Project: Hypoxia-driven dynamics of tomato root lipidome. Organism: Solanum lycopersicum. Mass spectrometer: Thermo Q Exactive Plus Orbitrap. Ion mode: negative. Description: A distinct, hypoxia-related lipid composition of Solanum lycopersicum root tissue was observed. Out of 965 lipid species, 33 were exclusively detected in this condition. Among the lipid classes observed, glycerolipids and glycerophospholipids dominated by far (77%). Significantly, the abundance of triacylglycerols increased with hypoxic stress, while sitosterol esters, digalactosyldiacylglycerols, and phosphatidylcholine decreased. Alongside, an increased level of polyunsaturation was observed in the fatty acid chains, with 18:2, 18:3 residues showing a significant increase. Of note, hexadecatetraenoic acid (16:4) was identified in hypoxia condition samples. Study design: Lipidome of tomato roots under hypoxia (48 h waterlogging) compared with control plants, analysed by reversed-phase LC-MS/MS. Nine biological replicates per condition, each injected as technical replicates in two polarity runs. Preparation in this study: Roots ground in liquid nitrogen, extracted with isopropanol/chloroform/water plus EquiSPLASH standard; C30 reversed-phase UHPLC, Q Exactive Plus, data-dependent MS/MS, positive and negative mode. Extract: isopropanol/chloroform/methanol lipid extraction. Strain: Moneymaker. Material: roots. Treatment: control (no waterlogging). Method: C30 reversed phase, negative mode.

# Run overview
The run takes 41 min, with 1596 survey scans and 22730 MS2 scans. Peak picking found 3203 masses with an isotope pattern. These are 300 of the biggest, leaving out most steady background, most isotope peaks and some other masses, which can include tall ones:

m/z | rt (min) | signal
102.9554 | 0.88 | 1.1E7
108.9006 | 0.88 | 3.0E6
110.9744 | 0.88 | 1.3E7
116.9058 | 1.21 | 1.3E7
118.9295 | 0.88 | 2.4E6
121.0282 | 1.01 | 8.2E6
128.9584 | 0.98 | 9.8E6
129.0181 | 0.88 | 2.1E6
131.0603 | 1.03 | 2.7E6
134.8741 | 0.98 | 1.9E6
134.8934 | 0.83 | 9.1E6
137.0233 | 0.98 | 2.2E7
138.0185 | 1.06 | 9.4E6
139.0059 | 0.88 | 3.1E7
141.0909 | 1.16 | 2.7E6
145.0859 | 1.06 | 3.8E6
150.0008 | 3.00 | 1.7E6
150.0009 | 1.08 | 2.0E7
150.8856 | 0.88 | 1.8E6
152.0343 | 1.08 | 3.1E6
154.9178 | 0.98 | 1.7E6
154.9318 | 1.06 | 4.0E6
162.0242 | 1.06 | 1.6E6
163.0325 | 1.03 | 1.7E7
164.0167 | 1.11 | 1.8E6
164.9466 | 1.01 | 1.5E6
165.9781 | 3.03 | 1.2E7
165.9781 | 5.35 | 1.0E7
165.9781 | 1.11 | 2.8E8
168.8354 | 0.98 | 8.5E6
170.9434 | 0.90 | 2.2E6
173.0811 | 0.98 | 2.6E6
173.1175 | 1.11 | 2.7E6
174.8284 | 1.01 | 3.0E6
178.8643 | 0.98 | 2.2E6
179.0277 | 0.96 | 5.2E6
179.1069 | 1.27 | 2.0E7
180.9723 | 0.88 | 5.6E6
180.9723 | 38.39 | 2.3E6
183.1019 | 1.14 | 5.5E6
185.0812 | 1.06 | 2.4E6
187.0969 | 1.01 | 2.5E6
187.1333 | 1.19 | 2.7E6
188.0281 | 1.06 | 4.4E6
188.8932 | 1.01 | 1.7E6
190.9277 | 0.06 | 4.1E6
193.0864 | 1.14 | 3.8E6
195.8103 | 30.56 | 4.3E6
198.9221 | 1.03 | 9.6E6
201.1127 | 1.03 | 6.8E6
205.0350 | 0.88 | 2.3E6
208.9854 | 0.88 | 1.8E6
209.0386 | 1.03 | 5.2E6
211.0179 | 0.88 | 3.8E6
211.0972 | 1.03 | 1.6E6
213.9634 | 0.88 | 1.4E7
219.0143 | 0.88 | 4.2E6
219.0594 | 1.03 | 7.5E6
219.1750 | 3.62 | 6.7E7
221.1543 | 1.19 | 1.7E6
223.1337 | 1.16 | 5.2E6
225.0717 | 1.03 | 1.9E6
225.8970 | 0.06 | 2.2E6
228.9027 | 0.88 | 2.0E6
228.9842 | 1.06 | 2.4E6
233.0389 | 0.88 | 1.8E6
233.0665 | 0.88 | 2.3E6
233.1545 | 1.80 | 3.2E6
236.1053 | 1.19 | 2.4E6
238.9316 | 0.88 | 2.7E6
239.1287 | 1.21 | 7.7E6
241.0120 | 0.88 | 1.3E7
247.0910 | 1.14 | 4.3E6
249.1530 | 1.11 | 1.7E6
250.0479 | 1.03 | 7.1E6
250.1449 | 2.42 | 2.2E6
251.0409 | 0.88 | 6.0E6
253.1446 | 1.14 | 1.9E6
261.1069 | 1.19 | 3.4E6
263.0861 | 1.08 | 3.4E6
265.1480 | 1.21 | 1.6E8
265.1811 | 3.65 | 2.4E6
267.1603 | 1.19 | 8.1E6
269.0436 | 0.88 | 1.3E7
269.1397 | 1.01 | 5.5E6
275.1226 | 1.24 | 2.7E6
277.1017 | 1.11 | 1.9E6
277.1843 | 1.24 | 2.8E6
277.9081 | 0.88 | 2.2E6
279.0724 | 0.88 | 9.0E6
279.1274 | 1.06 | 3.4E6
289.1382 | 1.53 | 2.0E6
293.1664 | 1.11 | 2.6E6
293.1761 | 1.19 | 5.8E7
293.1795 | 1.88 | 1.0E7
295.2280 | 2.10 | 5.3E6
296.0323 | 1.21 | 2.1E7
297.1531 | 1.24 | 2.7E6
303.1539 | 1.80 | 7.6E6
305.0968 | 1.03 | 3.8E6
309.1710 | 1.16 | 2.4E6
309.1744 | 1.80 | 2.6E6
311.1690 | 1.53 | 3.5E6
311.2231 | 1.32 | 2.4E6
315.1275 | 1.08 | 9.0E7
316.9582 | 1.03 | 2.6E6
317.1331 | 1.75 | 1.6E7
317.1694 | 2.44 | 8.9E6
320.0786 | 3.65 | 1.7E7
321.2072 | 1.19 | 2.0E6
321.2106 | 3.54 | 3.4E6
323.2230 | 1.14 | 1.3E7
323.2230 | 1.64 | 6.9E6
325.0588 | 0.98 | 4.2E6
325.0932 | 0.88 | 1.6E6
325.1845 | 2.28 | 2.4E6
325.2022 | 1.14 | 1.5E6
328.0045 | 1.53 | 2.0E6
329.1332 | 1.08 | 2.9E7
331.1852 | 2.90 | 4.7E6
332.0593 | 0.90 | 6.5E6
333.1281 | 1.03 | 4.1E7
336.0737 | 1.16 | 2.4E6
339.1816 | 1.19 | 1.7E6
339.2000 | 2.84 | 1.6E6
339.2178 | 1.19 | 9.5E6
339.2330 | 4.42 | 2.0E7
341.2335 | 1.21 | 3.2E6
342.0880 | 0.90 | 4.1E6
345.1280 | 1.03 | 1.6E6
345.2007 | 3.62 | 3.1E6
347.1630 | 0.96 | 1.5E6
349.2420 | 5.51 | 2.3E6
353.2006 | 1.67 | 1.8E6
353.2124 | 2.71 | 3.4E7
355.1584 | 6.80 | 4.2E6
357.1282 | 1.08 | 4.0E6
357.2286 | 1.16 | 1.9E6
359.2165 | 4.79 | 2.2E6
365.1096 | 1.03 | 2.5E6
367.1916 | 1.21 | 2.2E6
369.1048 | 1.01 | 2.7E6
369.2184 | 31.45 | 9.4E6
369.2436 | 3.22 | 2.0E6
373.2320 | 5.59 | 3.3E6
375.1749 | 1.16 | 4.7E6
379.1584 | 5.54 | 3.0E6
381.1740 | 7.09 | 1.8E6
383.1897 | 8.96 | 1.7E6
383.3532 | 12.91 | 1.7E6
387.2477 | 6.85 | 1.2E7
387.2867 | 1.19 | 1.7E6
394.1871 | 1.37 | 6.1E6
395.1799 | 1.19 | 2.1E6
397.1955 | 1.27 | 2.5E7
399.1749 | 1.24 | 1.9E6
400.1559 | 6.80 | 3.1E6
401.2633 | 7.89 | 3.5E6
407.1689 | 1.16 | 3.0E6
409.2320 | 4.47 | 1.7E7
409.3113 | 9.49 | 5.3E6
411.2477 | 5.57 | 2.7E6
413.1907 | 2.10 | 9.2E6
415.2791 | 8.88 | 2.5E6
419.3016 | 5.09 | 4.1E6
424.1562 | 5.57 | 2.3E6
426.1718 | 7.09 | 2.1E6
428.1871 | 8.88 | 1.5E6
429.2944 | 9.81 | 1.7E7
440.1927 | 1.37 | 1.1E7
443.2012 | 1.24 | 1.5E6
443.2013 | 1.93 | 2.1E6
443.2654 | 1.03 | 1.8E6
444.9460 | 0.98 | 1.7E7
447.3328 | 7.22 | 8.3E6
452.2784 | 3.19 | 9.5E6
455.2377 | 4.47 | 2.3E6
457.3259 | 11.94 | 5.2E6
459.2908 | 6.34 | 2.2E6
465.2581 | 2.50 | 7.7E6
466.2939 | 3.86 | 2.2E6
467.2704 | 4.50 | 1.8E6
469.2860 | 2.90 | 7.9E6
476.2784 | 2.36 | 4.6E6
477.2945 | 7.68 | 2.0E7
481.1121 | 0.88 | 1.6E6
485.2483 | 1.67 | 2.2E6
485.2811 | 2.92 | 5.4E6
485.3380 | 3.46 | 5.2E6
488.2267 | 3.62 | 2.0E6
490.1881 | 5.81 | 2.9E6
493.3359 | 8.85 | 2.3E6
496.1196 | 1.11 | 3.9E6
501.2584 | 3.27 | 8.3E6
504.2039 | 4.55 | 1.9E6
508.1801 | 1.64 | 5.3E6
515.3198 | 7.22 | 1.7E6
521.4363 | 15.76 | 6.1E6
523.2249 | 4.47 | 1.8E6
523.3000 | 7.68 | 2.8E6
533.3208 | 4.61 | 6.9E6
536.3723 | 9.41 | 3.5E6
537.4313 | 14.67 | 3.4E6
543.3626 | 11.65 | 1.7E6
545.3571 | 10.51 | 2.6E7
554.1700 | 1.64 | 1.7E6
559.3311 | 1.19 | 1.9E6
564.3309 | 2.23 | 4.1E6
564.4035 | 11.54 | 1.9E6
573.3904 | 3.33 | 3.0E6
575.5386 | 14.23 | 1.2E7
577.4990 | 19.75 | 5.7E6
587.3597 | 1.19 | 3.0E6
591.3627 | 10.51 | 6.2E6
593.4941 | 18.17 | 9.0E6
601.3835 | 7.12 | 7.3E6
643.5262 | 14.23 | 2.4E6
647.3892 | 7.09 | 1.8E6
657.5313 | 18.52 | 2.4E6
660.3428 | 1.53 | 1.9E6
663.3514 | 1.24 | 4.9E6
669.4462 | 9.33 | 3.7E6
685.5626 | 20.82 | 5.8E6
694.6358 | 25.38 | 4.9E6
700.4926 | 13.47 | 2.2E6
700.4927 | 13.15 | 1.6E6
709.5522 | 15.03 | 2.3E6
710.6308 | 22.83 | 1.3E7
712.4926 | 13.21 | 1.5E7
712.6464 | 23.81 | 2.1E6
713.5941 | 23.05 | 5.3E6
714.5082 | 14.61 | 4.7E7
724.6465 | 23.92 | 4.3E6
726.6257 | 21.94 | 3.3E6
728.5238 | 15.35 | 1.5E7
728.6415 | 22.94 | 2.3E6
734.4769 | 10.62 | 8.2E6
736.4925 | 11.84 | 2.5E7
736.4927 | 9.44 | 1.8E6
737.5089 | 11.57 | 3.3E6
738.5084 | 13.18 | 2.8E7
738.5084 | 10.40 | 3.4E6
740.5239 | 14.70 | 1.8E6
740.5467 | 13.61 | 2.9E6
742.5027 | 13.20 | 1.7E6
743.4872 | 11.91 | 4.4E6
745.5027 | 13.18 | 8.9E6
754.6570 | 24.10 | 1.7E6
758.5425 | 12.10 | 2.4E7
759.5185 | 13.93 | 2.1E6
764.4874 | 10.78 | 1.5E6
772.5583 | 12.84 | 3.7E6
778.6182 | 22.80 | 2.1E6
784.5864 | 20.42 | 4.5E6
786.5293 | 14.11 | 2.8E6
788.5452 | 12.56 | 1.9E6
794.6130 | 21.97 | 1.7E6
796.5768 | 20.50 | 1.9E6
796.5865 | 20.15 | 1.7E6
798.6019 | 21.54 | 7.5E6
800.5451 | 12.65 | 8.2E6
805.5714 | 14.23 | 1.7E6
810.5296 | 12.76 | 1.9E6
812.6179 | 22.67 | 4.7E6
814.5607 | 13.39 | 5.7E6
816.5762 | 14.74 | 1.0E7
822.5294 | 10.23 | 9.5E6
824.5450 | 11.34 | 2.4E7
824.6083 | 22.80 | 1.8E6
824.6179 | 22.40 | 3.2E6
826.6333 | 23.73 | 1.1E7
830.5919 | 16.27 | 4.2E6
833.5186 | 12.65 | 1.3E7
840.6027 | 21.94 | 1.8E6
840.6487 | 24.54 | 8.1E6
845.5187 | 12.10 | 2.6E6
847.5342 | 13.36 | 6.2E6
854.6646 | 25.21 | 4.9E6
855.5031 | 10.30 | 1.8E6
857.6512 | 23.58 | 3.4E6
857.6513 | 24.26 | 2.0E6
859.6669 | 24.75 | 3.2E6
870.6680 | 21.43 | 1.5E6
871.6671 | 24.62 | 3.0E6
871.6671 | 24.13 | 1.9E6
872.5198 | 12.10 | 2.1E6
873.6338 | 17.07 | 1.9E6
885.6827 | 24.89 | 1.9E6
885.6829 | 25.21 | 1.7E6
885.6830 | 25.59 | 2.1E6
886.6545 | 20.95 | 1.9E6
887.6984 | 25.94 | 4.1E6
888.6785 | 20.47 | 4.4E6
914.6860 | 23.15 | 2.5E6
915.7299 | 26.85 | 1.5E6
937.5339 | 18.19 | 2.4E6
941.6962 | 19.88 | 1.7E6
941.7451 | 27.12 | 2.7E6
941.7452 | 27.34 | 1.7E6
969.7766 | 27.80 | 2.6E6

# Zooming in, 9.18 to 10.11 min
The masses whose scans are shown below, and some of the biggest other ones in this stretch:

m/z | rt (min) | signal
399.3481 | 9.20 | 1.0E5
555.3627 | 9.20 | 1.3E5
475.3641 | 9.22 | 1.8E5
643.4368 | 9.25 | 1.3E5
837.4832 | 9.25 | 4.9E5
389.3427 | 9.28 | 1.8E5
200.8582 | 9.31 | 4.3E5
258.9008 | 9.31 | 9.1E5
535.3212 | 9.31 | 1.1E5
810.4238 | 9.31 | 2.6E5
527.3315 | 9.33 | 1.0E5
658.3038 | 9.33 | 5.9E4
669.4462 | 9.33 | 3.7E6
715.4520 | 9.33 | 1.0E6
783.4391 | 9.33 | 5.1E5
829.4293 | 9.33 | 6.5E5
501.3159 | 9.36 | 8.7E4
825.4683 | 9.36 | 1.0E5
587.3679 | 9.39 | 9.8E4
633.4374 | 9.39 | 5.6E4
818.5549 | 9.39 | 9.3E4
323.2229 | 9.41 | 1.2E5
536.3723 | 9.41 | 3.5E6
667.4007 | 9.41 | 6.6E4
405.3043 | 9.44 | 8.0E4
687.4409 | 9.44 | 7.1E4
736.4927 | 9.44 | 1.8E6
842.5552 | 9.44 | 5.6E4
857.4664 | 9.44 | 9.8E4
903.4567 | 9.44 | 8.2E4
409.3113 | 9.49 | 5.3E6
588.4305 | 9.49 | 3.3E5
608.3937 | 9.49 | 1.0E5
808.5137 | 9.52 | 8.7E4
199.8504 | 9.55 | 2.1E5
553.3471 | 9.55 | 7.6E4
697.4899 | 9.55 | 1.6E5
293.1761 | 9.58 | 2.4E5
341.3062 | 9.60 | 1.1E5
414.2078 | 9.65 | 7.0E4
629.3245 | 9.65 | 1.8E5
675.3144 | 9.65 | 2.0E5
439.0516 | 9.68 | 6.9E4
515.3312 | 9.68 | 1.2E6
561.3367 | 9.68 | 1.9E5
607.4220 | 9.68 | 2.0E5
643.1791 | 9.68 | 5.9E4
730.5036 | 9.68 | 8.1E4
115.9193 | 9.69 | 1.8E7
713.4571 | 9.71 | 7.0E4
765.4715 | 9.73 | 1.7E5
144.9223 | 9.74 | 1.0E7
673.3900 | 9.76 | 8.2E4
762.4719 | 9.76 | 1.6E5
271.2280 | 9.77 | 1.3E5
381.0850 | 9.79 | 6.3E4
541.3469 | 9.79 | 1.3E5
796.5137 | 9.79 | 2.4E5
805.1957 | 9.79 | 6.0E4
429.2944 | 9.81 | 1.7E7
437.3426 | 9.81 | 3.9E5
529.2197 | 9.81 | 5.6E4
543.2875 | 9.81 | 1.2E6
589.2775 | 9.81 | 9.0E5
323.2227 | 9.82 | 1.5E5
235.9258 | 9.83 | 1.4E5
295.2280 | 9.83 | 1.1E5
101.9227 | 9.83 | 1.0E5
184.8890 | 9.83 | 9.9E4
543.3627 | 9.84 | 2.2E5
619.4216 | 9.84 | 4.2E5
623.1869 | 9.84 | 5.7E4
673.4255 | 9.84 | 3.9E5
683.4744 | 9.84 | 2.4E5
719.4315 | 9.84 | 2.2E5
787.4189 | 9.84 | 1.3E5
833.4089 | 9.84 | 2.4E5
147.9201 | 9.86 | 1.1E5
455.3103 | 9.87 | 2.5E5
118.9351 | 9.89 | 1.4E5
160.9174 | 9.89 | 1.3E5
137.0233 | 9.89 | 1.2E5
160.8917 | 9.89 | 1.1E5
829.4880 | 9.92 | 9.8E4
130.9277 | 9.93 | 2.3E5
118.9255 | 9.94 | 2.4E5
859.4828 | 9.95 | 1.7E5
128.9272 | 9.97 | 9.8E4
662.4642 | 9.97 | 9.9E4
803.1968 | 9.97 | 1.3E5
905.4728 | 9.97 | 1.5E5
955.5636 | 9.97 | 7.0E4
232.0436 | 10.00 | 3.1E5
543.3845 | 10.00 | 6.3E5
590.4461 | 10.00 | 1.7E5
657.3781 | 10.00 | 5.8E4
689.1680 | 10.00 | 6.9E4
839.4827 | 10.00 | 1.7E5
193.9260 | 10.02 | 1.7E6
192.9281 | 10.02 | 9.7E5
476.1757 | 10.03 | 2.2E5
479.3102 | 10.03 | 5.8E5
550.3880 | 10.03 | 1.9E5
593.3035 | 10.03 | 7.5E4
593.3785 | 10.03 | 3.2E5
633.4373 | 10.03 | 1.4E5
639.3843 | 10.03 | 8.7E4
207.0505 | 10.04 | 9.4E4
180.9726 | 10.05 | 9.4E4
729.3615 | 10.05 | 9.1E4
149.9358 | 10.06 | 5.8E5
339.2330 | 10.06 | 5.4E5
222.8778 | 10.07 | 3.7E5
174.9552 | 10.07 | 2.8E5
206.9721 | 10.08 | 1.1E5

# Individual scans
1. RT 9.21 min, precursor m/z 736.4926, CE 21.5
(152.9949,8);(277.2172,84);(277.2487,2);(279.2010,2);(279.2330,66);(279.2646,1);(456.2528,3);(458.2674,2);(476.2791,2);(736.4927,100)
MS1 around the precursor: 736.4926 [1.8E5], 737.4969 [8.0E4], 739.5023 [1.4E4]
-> Likely formula C41H72NO8P ([M-H]-, ion C41H71NO8P-). Estimated probability 0.99. Likely class: Glycerophospholipids.
Peak formulas, by exact mass: 152.9949: C3H6O5P- | 277.2172: C18H29O2- | 279.2330: C18H31O2- | 736.4927: C41H71NO8P- (precursor)

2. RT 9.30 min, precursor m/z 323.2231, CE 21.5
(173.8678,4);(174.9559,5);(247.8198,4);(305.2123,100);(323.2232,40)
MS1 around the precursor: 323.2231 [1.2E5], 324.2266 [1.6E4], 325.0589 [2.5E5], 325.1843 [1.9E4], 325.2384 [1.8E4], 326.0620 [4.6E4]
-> The ion is C19H31O4-. Estimated probability 1.00.
Peak formulas, by exact mass: 305.2123: C19H29O3- (loss of H2O) | 323.2232: C19H31O4- (precursor)

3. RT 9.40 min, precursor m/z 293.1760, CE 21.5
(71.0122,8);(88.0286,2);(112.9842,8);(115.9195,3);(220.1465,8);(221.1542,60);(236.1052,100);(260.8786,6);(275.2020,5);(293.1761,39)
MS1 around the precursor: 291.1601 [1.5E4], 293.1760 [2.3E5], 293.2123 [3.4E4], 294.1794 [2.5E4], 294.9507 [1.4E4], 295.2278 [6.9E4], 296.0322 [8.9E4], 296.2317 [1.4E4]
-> Likely formula C17H26O4 ([M-H]-, ion C17H25O4-). Estimated probability 0.99.
Chance of each structure for C17H26O4 [M-H]-: CC(C)(C)C1=CC(O)(CCC(=O)O)C=C(C(C)(C)C)C1=O, p=0.37 | CCOC(=O)C1=CC(O)(C(C)(C)C)C(=O)C(C(C)(C)C)=C1, p=0.04 | (3,5-ditert-butyl-4-hydroxyphenyl) 3-hydroxypropanoate, CC(C)(C)c1cc(OC(=O)CCO)cc(C(C)(C)C)c1O, p=0.04 | other, p=0.55
Peak formulas, by exact mass: 221.1542: C14H21O2- (loss of C3H4O2) | 236.1052: C13H16O4-• | 293.1761: C17H25O4- (precursor)

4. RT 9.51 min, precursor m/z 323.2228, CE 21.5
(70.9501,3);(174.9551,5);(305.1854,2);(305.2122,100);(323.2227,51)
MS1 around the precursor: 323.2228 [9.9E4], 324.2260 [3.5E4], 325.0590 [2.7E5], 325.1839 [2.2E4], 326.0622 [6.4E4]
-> The ion is C19H31O4-. Estimated probability 0.99.
Peak formulas, by exact mass: 305.2122: C19H29O3- (loss of H2O) | 323.2227: C19H31O4- (precursor)

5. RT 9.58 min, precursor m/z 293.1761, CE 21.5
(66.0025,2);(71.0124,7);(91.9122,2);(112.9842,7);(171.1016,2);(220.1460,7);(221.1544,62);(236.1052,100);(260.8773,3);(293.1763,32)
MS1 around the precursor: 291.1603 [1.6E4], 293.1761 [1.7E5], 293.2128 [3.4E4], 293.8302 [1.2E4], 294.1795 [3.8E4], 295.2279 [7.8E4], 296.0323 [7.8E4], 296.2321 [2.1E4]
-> Likely formula C17H26O4 ([M-H]-, ion C17H25O4-). Estimated probability 0.99.
Chance of each structure for C17H26O4 [M-H]-: CC(C)(C)C1=CC(O)(CCC(=O)O)C=C(C(C)(C)C)C1=O, p=0.37 | CCOC(=O)C1=CC(O)(C(C)(C)C)C(=O)C(C(C)(C)C)=C1, p=0.04 | (3,5-ditert-butyl-4-hydroxyphenyl) 3-hydroxypropanoate, CC(C)(C)c1cc(OC(=O)CCO)cc(C(C)(C)C)c1O, p=0.04 | other, p=0.55
Peak formulas, by exact mass: 221.1544: C14H21O2- (loss of C3H4O2) | 236.1052: C13H16O4-• | 293.1763: C17H25O4- (precursor)

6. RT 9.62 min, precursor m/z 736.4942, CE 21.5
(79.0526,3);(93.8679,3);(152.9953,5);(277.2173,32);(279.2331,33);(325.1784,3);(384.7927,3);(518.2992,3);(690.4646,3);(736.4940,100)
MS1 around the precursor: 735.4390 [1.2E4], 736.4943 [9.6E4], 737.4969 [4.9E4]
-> Likely formula C41H72NO8P ([M-H]-, ion C41H71NO8P-). Estimated probability 0.97. Likely class: Glycerophospholipids.
Peak formulas, by exact mass: 152.9953: C3H6O5P- | 277.2173: C18H29O2- | 279.2331: C18H31O2- | 325.1784: C14H30O6P- | 736.4940: C41H71NO8P- (precursor)

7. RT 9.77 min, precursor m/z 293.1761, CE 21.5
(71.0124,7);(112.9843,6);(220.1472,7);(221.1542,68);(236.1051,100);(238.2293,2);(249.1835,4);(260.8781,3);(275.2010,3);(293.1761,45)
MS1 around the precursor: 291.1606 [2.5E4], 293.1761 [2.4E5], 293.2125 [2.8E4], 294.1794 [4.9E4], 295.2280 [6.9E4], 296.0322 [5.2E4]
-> Likely formula C17H26O4 ([M-H]-, ion C17H25O4-). Estimated probability 0.99.
Chance of each structure for C17H26O4 [M-H]-: CC(C)(C)C1=CC(O)(CCC(=O)O)C=C(C(C)(C)C)C1=O, p=0.37 | CCOC(=O)C1=CC(O)(C(C)(C)C)C(=O)C(C(C)(C)C)=C1, p=0.04 | (3,5-ditert-butyl-4-hydroxyphenyl) 3-hydroxypropanoate, CC(C)(C)c1cc(OC(=O)CCO)cc(C(C)(C)C)c1O, p=0.04 | other, p=0.55
Peak formulas, by exact mass: 221.1542: C14H21O2- (loss of C3H4O2) | 236.1051: C13H16O4-• | 293.1761: C17H25O4- (precursor)

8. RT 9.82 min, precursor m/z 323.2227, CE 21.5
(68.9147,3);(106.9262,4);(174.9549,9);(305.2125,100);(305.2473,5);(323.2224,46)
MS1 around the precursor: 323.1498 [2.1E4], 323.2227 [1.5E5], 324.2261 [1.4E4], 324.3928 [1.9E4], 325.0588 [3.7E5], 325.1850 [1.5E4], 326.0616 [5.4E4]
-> The ion is C19H31O4-. Estimated probability 0.98.
Peak formulas, by exact mass: 305.2125: C19H29O3- (loss of H2O) | 323.2224: C19H31O4- (precursor)

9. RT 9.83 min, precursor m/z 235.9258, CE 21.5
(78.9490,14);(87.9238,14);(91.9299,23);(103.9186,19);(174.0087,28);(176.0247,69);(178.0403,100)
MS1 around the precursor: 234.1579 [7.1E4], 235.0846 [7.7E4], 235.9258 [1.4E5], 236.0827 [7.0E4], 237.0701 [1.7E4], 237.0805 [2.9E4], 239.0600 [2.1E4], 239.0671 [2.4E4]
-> Likely inorganic or metal-containing ion. This scan alone may not settle the call. Estimated probability 0.78.

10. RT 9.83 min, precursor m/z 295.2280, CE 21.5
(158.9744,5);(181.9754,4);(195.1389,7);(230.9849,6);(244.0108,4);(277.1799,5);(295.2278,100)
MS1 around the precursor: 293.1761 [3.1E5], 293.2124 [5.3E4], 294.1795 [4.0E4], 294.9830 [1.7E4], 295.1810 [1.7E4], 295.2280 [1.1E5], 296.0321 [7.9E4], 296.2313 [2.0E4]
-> The ion is C18H31O3-.

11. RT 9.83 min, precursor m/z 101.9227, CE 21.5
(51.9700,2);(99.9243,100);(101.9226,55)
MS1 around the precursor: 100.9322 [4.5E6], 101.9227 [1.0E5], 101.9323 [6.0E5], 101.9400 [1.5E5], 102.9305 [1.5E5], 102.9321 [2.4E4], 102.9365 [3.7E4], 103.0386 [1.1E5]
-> Likely inorganic or metal-containing ion. This scan alone may not settle the call. Estimated probability 0.78. The spectrum may be mixed.

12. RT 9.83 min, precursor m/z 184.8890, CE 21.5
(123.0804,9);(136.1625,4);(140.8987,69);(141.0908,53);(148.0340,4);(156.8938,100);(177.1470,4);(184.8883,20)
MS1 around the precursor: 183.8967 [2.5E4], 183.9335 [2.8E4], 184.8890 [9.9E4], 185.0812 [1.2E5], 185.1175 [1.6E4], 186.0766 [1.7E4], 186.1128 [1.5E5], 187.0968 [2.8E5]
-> Precursor loses CO to 156.8938, CO2 to 140.8987. The spectrum may be mixed.

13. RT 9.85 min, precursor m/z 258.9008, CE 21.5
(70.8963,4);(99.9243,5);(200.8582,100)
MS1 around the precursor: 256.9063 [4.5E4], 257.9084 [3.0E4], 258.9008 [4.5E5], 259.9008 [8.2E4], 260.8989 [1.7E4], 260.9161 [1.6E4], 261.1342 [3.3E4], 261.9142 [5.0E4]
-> Likely inorganic or metal-containing ion. This scan alone may not settle the call. Estimated probability 0.78.

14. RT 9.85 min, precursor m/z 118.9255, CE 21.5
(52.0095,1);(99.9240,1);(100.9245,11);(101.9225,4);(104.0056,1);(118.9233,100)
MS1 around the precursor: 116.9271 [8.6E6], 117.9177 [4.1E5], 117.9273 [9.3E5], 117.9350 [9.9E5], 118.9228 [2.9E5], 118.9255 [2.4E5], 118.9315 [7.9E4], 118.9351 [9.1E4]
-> Likely inorganic or metal-containing ion. Estimated probability 0.80. The spectrum may be mixed.

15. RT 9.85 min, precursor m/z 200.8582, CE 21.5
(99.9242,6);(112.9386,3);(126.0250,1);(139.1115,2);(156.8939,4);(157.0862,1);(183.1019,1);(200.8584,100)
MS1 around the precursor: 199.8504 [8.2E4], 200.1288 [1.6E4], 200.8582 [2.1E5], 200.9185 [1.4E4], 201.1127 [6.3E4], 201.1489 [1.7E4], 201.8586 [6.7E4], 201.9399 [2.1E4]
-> Likely inorganic or metal-containing ion. Estimated probability 0.80.

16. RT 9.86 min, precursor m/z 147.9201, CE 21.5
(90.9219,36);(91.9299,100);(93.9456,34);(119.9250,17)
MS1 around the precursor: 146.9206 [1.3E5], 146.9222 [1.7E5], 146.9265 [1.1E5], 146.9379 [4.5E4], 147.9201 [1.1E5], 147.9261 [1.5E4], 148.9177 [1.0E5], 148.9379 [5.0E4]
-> Likely inorganic or metal-containing ion. Estimated probability 0.80.

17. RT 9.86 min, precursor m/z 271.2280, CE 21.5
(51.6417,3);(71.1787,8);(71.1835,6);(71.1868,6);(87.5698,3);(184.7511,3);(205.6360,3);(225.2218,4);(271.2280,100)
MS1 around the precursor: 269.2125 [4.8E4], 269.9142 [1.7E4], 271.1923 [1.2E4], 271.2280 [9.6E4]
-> Ion formula probably C16H31O3-. This scan alone may not settle the call.

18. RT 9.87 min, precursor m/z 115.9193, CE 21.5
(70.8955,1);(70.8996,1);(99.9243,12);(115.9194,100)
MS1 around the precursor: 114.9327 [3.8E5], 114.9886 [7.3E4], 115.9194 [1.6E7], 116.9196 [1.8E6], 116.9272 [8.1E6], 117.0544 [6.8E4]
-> Likely inorganic or metal-containing ion. This scan alone may not settle the call. Estimated probability 0.78.

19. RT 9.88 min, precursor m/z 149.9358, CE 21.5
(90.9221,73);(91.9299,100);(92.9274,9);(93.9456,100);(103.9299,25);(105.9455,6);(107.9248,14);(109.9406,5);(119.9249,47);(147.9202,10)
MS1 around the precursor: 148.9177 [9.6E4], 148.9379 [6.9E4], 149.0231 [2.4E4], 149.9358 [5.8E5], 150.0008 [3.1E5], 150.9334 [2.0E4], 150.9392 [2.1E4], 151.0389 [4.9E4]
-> Likely inorganic or metal-containing ion. Estimated probability 0.80.

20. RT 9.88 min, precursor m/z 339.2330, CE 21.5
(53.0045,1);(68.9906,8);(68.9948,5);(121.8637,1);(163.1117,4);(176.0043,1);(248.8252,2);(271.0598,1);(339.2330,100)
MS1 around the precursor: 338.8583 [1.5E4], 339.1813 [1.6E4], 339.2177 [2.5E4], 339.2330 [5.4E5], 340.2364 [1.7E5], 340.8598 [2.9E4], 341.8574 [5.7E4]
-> The ion is C23H31O2-.

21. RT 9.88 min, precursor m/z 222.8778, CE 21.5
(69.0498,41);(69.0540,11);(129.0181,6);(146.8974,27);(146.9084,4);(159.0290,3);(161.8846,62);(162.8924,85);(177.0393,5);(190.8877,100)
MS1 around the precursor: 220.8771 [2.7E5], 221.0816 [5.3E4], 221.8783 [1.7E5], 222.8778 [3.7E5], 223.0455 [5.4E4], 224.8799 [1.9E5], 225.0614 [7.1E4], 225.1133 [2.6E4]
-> Likely inorganic or metal-containing ion. Estimated probability 0.80.

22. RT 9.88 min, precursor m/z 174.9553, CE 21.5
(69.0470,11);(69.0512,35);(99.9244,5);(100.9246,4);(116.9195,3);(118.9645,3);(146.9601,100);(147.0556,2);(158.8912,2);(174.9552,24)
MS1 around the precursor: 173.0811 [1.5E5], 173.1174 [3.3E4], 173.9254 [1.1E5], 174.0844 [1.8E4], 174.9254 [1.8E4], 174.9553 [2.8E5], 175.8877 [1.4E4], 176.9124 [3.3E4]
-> Likely inorganic or metal-containing ion. Estimated probability 0.80.

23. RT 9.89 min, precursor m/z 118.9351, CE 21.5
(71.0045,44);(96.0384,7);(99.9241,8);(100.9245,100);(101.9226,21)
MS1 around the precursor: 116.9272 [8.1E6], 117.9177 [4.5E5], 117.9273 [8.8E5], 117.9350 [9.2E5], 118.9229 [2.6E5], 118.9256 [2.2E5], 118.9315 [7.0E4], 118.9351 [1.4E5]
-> Likely inorganic or metal-containing ion. Estimated probability 0.65. The spectrum may be mixed.

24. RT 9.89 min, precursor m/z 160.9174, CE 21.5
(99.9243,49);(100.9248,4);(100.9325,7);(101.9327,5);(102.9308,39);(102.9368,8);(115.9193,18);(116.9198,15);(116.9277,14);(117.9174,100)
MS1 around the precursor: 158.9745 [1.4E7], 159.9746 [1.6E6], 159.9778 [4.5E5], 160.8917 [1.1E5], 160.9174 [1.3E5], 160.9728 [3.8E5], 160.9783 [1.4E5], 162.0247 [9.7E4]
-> Likely inorganic or metal-containing ion. Estimated probability 0.80. The spectrum may be mixed.

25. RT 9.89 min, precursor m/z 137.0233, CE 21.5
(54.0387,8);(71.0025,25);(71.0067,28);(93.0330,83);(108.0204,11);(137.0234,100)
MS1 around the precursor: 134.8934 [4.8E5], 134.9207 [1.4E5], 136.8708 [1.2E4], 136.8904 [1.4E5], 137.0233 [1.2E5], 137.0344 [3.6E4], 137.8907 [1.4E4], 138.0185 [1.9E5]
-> Likely inorganic or metal-containing ion. This scan alone may not settle the call. Estimated probability 0.78. The spectrum may be mixed.

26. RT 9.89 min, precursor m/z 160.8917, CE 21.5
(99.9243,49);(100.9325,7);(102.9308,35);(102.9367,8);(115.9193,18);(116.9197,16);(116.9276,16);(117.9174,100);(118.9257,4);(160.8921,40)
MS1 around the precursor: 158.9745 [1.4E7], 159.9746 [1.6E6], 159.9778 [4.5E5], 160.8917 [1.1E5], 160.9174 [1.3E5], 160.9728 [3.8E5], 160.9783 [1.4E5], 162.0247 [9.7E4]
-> Likely inorganic or metal-containing ion. Estimated probability 0.80. The spectrum may be mixed.

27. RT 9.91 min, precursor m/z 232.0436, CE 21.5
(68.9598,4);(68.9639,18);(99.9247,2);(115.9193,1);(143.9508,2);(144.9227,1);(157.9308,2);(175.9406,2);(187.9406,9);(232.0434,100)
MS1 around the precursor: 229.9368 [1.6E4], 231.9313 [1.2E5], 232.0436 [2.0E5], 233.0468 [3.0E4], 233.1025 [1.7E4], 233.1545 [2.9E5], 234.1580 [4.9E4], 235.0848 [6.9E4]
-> Likely inorganic or metal-containing ion. Estimated probability 0.80.

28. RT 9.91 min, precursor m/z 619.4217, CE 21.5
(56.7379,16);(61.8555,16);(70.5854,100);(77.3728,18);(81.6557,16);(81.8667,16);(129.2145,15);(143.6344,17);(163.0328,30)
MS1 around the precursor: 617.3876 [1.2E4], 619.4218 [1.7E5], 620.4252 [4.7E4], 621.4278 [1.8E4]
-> Ion formula probably C36H59O8-. This scan alone may not settle the call. Some main peaks are unassigned, so the spectrum may be mixed.

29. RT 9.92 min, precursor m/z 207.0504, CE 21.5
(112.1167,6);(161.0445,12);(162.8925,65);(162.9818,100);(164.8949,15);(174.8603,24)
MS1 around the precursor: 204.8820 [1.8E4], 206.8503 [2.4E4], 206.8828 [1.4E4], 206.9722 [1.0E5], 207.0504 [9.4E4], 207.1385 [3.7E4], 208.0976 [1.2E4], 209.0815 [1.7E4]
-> Likely inorganic or metal-containing ion. Estimated probability 0.80. The spectrum may be mixed.

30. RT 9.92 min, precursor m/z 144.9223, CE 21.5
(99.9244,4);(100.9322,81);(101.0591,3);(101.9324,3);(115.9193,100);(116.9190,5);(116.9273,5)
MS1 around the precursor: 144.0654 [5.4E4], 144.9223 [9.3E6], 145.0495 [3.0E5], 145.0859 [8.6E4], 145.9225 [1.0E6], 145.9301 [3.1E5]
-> Likely inorganic or metal-containing ion. Estimated probability 0.80.

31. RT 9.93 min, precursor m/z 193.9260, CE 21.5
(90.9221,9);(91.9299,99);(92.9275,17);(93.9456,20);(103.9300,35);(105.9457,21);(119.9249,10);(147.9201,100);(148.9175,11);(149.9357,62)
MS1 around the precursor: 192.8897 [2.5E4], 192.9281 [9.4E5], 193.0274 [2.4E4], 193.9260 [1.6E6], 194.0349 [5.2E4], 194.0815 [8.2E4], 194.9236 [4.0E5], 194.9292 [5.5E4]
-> Likely inorganic or metal-containing ion. Estimated probability 0.80.

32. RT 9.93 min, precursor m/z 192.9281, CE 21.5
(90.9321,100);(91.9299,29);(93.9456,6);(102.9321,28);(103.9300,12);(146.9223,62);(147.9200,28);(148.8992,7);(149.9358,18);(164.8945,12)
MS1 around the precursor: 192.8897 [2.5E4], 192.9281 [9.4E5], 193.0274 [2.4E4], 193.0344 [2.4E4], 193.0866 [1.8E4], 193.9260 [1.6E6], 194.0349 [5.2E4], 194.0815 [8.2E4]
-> Likely inorganic or metal-containing ion. Estimated probability 0.80.

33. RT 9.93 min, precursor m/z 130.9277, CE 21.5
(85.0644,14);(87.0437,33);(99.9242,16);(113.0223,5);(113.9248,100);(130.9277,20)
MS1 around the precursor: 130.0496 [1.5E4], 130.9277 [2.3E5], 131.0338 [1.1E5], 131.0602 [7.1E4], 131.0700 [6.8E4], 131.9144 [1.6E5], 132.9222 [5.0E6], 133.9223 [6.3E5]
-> Likely inorganic or metal-containing ion. Estimated probability 0.80. The spectrum may be mixed.

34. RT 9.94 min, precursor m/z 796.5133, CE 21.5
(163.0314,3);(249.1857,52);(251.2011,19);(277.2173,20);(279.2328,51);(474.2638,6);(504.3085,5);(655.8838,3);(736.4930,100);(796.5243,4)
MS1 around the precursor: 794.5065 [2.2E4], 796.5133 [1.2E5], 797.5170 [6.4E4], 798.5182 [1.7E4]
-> phosphatidylcholine; PC 34:5; C42H74NO8P; [M+HCOO]-.
Peak formulas, by exact mass: 249.1857: C16H25O2- | 251.2011: C16H27O2- | 277.2173: C18H29O2- | 279.2328: C18H31O2- | 474.2638: C23H41NO7P- | 504.3085: C25H47NO7P- | 736.4930: C41H71NO8P- (loss of C2H4O2)

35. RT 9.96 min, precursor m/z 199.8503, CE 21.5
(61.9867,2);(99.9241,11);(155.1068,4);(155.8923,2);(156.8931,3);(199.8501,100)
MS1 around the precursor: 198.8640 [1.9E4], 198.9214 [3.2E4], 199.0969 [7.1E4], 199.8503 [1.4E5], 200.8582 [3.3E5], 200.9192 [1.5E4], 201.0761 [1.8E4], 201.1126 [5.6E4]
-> Likely inorganic or metal-containing ion. Estimated probability 0.80.

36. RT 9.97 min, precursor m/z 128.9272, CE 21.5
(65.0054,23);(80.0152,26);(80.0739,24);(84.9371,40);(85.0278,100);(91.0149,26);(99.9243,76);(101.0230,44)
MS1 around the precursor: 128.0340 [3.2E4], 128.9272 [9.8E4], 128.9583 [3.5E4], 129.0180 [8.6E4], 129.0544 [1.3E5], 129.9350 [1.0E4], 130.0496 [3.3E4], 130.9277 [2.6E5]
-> Likely inorganic or metal-containing ion. This scan alone may not settle the call. Estimated probability 0.78. The spectrum may be mixed.

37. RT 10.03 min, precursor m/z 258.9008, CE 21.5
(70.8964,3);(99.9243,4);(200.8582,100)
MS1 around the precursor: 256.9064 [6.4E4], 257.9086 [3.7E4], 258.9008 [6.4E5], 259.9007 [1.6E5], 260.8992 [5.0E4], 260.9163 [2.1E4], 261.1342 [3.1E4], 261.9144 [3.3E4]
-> Likely inorganic or metal-containing ion. This scan alone may not settle the call. Estimated probability 0.78.

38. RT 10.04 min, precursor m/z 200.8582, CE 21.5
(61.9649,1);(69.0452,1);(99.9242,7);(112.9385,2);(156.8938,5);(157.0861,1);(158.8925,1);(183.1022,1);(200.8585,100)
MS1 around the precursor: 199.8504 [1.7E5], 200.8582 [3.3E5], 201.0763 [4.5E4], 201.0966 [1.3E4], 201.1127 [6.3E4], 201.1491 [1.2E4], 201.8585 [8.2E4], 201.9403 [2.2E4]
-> Likely inorganic or metal-containing ion. Estimated probability 0.80.

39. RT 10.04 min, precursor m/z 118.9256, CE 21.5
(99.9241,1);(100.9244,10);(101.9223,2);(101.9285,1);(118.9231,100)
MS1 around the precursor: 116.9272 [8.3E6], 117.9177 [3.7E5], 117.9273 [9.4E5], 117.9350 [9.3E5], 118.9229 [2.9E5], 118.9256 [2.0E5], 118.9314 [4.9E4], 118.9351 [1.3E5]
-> Likely inorganic or metal-containing ion. Estimated probability 0.80. The spectrum may be mixed.

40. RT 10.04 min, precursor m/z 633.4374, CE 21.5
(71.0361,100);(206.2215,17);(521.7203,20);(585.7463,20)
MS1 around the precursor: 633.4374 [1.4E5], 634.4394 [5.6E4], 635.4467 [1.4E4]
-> Ion formula probably C37H61O8-. This scan alone may not settle the call.

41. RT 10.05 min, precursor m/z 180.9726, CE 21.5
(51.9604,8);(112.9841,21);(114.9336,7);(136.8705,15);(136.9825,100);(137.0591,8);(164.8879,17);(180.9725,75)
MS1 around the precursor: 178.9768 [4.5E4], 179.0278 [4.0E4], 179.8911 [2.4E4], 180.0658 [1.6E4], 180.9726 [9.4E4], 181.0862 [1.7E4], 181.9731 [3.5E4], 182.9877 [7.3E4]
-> Likely inorganic or metal-containing ion. Estimated probability 0.80.

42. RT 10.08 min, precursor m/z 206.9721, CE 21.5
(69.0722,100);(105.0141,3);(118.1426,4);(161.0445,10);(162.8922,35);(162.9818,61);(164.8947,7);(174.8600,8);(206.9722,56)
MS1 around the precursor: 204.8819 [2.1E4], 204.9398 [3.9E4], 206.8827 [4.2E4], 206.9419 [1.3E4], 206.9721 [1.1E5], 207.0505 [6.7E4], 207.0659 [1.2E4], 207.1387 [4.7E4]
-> Likely inorganic or metal-containing ion. This scan alone may not settle the call. Estimated probability 0.78. The spectrum may be mixed.

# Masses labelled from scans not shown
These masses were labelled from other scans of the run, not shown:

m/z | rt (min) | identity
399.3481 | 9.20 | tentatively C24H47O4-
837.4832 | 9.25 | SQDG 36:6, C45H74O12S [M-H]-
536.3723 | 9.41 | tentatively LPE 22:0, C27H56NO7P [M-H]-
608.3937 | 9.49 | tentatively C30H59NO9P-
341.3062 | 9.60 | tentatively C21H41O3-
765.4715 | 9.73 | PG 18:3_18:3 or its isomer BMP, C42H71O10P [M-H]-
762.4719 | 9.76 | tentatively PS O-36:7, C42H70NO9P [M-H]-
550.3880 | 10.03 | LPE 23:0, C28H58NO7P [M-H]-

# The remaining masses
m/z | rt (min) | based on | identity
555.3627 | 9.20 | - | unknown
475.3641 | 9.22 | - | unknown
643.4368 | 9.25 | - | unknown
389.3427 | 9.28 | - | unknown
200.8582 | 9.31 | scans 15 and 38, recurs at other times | probably an inorganic or metal-containing ion (perhaps background, or a peak's tail)
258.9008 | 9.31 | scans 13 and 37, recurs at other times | probably an inorganic or metal-containing ion (perhaps background, or a peak's tail)
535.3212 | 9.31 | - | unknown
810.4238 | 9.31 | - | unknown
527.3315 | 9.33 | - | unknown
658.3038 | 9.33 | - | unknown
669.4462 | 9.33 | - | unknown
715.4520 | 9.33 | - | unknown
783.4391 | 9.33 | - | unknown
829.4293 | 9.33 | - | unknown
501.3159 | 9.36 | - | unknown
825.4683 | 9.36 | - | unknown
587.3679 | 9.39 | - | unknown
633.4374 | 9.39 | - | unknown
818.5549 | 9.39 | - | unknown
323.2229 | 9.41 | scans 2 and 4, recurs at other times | C19H31O4- (perhaps background, or a peak's tail)
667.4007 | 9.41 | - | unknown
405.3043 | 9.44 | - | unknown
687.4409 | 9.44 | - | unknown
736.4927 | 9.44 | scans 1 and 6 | probably C41H72NO8P [M-H]-
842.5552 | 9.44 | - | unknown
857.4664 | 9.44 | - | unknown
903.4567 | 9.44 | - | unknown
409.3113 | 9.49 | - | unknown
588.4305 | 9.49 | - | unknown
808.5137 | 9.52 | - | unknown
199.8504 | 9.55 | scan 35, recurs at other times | probably an inorganic or metal-containing ion (perhaps background, or a peak's tail)
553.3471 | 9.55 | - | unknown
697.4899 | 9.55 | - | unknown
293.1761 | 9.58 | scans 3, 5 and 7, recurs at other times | probably C17H26O4 [M-H]- (perhaps background, or a peak's tail)
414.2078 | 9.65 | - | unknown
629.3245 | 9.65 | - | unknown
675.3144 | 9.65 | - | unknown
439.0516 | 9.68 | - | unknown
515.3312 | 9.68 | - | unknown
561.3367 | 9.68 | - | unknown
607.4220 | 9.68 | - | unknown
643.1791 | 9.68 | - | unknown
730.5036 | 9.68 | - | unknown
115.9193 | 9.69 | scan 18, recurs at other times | probably an inorganic or metal-containing ion (perhaps background, or a peak's tail)
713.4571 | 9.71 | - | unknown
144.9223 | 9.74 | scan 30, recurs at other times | probably an inorganic or metal-containing ion (perhaps background, or a peak's tail)
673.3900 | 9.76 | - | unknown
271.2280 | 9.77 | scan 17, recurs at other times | tentatively C16H31O3- (perhaps background, or a peak's tail)
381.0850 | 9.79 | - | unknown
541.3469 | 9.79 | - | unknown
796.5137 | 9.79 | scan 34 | PC 34:5, C42H74NO8P [M+HCOO]-
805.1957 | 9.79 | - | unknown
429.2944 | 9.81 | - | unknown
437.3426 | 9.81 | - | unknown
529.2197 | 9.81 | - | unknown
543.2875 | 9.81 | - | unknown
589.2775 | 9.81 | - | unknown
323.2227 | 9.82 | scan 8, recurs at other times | C19H31O4- (perhaps background, or a peak's tail)
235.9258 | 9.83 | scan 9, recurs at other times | probably an inorganic or metal-containing ion (perhaps background, or a peak's tail)
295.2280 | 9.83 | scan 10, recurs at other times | probably C18H31O3- (perhaps background, or a peak's tail)
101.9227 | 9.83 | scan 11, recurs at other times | probably an inorganic or metal-containing ion (perhaps background, or a peak's tail)
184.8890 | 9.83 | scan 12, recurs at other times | unknown (perhaps background, or a peak's tail)
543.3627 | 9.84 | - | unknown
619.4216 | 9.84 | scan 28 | tentatively C36H59O8- (the spectrum may be mixed)
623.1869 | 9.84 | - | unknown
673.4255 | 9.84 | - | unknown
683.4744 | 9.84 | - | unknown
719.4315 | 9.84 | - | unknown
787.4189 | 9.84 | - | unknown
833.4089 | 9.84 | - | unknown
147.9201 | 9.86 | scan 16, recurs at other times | probably an inorganic or metal-containing ion (perhaps background, or a peak's tail)
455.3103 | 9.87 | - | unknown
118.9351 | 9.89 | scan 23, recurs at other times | probably an inorganic or metal-containing ion (perhaps background, or a peak's tail)
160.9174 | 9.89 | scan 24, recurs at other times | probably an inorganic or metal-containing ion (perhaps background, or a peak's tail)
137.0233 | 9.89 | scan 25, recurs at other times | probably an inorganic or metal-containing ion (perhaps background, or a peak's tail)
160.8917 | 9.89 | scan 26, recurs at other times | probably an inorganic or metal-containing ion (perhaps background, or a peak's tail)
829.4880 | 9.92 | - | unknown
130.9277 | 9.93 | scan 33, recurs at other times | probably an inorganic or metal-containing ion (perhaps background, or a peak's tail)
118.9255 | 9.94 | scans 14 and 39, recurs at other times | probably an inorganic or metal-containing ion (perhaps background, or a peak's tail)
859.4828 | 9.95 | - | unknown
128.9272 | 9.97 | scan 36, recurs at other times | probably an inorganic or metal-containing ion (perhaps background, or a peak's tail)
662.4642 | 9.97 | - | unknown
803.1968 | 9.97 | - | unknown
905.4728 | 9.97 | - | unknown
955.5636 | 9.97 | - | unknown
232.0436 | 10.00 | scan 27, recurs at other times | probably an inorganic or metal-containing ion (perhaps background, or a peak's tail)
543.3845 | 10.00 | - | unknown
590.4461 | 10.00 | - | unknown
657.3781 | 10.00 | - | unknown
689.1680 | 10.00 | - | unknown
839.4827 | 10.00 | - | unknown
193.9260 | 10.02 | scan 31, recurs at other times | probably an inorganic or metal-containing ion (perhaps background, or a peak's tail)
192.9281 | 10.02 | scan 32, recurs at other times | probably an inorganic or metal-containing ion (perhaps background, or a peak's tail)
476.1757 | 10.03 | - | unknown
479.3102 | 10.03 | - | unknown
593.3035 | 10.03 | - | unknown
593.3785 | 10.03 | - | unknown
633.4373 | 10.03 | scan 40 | tentatively C37H61O8-
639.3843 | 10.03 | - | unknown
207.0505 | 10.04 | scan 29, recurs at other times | probably an inorganic or metal-containing ion (perhaps background, or a peak's tail)
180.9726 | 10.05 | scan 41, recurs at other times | probably an inorganic or metal-containing ion (perhaps background, or a peak's tail)
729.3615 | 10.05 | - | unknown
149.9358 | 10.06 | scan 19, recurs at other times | probably an inorganic or metal-containing ion (perhaps background, or a peak's tail)
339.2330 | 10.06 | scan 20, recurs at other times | probably C23H31O2- (perhaps background, or a peak's tail)
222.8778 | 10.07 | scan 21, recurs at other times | probably an inorganic or metal-containing ion (perhaps background, or a peak's tail)
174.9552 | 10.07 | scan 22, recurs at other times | probably an inorganic or metal-containing ion (perhaps background, or a peak's tail)
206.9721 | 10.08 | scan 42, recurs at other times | probably an inorganic or metal-containing ion (perhaps background, or a peak's tail)